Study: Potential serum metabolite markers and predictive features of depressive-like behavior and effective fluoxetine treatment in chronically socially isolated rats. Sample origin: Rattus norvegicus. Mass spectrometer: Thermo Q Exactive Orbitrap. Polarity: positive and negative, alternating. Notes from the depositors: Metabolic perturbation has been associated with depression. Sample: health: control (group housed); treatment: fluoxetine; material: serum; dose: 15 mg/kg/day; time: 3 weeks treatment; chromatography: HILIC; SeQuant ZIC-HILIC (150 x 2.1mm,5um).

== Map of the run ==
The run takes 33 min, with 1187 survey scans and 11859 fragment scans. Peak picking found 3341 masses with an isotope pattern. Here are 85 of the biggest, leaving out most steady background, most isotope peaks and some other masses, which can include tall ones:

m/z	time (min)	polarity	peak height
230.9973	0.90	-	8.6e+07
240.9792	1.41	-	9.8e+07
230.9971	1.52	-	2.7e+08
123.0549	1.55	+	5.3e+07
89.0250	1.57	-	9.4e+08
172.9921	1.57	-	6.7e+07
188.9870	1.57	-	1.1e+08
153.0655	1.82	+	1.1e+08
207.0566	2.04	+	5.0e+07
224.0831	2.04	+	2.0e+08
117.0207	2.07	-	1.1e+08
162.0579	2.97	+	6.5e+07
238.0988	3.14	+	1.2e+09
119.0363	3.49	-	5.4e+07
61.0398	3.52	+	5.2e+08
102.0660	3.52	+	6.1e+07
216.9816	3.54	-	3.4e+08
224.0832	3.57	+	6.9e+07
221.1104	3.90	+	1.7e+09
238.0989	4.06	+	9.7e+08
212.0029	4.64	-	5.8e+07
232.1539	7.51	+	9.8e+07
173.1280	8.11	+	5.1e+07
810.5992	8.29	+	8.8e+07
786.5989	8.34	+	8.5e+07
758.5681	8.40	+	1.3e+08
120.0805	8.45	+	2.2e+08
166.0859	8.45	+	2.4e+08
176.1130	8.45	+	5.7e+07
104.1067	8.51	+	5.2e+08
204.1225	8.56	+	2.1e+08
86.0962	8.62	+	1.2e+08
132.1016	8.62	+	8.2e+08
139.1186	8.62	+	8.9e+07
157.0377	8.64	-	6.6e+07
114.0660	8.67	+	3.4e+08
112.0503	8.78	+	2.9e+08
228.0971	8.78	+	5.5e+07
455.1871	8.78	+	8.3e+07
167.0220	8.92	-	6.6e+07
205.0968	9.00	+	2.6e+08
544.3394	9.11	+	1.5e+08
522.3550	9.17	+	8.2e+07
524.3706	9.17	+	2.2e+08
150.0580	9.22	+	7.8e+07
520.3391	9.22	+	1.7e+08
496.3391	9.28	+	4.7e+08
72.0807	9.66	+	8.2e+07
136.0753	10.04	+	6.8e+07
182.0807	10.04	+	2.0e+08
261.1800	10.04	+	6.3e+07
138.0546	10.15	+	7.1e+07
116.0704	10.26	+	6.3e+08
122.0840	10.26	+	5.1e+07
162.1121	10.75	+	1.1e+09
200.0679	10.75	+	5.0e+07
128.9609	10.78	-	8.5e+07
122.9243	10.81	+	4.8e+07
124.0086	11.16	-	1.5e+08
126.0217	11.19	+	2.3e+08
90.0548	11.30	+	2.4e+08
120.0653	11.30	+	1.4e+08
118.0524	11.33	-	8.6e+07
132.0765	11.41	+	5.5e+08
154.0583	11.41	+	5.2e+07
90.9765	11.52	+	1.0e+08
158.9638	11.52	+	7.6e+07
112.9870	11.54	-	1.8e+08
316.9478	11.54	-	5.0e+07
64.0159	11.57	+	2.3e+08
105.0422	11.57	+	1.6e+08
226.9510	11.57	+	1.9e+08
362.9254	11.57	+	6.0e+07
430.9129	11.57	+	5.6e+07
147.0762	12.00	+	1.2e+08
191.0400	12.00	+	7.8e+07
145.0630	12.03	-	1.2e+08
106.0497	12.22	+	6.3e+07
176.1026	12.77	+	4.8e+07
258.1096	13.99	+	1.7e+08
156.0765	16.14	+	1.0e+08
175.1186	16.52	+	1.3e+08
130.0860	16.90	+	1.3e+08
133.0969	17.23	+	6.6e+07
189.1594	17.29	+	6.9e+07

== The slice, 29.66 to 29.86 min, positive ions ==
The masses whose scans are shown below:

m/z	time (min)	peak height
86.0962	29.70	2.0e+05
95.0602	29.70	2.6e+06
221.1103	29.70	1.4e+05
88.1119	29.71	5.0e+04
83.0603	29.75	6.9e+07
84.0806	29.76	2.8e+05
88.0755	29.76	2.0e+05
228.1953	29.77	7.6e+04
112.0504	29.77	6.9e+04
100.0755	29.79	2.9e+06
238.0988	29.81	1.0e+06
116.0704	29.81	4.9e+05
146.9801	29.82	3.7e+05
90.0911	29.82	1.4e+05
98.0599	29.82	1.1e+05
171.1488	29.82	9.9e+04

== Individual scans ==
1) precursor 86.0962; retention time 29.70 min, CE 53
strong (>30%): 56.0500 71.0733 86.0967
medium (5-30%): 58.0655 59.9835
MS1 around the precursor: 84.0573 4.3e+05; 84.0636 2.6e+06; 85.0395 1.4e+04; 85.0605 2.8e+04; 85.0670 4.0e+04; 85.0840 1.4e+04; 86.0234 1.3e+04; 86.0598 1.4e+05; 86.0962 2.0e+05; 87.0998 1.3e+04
The ion is C5H12N+. Class: Organonitrogen compounds.

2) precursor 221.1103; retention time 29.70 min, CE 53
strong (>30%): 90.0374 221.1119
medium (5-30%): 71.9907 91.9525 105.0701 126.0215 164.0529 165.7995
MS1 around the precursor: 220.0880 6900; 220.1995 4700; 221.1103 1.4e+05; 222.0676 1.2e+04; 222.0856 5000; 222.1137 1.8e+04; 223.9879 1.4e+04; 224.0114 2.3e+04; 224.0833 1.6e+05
[M+H]+ of C12H16N2S: Xylazine, Cc1cccc(C)c1NC1=NCCCS1, or an isomer much like it. Class: Benzene and substituted derivatives.
Candidates for C12H16N2S [M+H]+, with the chance of each:
Xylazine, Cc1cccc(C)c1NC1=NCCCS1: 0.44
none of these: 0.56

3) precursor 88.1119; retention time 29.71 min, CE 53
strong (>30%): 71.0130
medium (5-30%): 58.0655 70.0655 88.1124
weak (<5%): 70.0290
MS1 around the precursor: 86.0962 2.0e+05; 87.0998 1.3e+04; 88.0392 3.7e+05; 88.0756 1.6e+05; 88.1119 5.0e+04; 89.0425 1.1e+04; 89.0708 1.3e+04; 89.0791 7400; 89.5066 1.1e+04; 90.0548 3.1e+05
Best ion formula, uncertain: C5H14N+. Much of the strong signal is not assigned to this ion. The spectrum may be mixed.

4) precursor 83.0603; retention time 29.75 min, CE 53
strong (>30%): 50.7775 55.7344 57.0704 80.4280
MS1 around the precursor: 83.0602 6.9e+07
The ion is C4H7N2+. This scan alone may not settle the call. Much of the strong signal is not assigned to this ion.

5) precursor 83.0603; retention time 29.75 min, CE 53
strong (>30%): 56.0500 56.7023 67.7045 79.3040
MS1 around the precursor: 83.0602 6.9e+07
Mass differences fit HCN to 56.0500. The ion is C4H7N2+. This scan alone may not settle the call. Much of the strong signal is not assigned to this ion.

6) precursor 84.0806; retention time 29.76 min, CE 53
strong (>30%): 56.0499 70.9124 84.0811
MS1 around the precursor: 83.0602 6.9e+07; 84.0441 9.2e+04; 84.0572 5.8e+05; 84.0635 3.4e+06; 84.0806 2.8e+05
Mass differences fit C2H4 to 56.0499. C5H10N+; most likely C5H9N as [M+H]+. No structure assigned. This scan alone may not settle the call. The spectrum may be mixed.
Candidates, with the chance of each:
Pentanenitrile, CCCCC#N as [M+H]+: 0.08
Prolinol, OCC1CCCN1 as [M+H-H2O]+: 0.03
none of these: 0.89

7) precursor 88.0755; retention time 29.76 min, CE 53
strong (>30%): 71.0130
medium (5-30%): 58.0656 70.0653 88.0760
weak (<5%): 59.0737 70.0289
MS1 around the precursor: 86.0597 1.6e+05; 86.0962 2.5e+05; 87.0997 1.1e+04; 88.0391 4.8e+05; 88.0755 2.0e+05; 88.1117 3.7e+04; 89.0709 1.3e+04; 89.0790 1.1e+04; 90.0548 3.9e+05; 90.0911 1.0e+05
The ion is C4H10NO+. Much of the strong signal is not assigned to this ion. The spectrum may be mixed.

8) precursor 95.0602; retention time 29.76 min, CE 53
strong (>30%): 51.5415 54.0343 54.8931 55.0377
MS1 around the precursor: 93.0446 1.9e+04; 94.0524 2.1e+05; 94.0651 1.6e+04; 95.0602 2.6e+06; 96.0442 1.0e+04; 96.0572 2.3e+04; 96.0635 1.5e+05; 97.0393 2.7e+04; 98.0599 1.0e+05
Best ion formula, uncertain: C5H7N2+. Much of the strong signal is not assigned to this ion.

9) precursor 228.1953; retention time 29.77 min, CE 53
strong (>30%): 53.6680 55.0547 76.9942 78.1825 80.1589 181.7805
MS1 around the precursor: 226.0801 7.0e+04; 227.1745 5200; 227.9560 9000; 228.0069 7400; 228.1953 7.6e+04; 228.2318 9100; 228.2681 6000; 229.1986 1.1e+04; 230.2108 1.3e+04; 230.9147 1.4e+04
The ion is C13H26NO2+. Much of the strong signal is not assigned to this ion.

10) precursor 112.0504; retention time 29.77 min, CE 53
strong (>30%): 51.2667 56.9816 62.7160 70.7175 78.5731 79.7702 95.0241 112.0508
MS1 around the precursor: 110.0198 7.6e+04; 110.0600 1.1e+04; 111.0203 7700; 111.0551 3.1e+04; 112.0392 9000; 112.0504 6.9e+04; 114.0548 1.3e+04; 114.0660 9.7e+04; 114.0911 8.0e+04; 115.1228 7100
Mass differences fit NH3 to 95.0241. The ion is C4H6N3O+. This scan alone may not settle the call. Much of the strong signal is not assigned to this ion.

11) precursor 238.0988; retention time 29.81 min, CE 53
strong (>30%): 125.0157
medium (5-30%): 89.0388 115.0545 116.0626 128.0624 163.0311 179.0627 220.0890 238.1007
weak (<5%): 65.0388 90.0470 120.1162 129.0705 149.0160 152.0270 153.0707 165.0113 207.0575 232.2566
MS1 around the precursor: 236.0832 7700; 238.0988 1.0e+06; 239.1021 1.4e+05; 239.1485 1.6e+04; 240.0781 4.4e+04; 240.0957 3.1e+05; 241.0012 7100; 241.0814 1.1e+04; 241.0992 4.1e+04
C13H16ClNO, [M+H]+: Ketamine or an isomer (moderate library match). CNC1(c2ccccc2Cl)CCCCC1=O. (Benzene and substituted derivatives)

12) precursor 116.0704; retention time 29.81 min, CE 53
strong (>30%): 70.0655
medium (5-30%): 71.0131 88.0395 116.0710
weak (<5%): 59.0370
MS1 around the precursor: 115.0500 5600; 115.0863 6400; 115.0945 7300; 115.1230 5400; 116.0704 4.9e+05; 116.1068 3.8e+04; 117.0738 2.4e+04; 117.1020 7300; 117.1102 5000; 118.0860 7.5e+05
Mass differences fit C2H4 to 88.0395, C2H7N to 71.0131, CH2O2 to 70.0655. Tentatively Proline, O=C(O)C1CCCN1 (C5H9NO2, [M+H]+). Class: Carboxylic acids and derivatives.
Candidates for C5H9NO2 [M+H]+, with the chance of each:
Proline, O=C(O)C1CCCN1: 0.59
none of these: 0.41

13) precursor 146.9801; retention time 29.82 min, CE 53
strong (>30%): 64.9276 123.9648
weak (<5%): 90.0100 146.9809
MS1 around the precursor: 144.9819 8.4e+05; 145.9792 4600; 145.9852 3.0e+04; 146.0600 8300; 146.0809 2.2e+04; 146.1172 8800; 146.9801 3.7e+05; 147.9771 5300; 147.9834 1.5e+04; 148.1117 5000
Likely inorganic or metal-containing ion. This scan alone may not settle the call.

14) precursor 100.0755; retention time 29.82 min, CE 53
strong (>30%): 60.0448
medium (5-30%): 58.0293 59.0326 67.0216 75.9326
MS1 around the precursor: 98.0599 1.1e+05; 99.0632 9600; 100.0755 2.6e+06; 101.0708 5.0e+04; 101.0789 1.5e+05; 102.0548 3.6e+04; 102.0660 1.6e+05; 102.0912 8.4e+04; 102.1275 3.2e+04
The ion is C5H10NO+.

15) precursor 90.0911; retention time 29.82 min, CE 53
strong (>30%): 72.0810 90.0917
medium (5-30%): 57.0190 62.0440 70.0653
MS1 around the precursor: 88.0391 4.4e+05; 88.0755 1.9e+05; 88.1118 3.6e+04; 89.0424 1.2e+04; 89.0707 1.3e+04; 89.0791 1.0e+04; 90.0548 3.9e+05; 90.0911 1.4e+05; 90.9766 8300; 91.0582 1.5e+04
C4H12NO+; most likely C4H11NO as [M+H]+. No structure assigned.
Candidates for C4H11NO [M+H]+, with the chance of each:
Dimethylethanolamine, CN(C)CCO: 0.41
2-(ethylamino)ethanol, CCNCCO: 0.11
propan-2-yloxymethanamine, CC(C)OCN: 0.04
none of these: 0.44

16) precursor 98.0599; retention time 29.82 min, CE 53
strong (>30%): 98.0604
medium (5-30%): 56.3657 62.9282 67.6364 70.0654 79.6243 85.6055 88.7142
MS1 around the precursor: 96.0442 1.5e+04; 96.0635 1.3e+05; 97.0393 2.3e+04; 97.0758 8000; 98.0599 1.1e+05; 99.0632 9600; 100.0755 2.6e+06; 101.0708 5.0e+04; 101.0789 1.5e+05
Mass differences fit CO to 70.0654. Best ion formula, uncertain: C5H8NO+. This scan alone may not settle the call.

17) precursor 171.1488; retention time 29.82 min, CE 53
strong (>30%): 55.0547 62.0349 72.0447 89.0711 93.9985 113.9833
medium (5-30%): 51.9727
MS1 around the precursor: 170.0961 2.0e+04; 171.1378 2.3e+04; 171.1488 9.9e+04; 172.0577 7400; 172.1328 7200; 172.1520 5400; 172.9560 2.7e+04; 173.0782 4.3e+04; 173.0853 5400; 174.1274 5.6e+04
The ion is C9H19N2O+. Class: Organic carbonic acids and derivatives.
Candidates for C9H18N2O [M+H]+, with the chance of each:
3-Cyclohexyl-1,1-dimethylurea, CN(C)C(=O)NC1CCCCC1: 0.23
none of these: 0.77

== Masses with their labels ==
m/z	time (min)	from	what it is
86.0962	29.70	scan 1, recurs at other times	C5H12N+ (perhaps background, or a peak's tail)
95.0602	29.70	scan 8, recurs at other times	tentatively C5H7N2+ (the spectrum may be mixed) (perhaps background, or a peak's tail)
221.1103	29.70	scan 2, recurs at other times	Xylazine or an isomer, C12H16N2S [M+H]+ (perhaps background, or a peak's tail)
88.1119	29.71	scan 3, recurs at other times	tentatively C5H14N+ (the spectrum may be mixed) (perhaps background, or a peak's tail)
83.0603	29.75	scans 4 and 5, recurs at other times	probably C4H7N2+ (the spectrum may be mixed) (perhaps background, or a peak's tail)
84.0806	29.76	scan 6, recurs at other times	probably C5H9N [M+H]+ (the spectrum may be mixed) (perhaps background, or a peak's tail)
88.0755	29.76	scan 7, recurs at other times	probably C4H10NO+ (the spectrum may be mixed) (perhaps background, or a peak's tail)
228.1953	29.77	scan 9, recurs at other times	probably C13H26NO2+ (the spectrum may be mixed) (perhaps background, or a peak's tail)
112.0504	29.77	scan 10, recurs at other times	probably C4H6N3O+ (the spectrum may be mixed) (perhaps background, or a peak's tail)
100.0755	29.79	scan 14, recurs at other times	C5H10NO+ (perhaps background, or a peak's tail)
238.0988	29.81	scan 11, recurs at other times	tentatively Ketamine or an isomer, C13H16ClNO [M+H]+ (perhaps background, or a peak's tail)
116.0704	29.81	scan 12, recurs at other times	tentatively Proline, C5H9NO2 [M+H]+ (perhaps background, or a peak's tail)
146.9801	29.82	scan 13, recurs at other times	probably an inorganic or metal-containing ion (perhaps background, or a peak's tail)
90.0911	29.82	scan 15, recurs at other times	probably C4H11NO [M+H]+ (perhaps background, or a peak's tail)
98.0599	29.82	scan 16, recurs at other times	tentatively C5H8NO+ (perhaps background, or a peak's tail)
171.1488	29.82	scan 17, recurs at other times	C9H19N2O+ (perhaps background, or a peak's tail)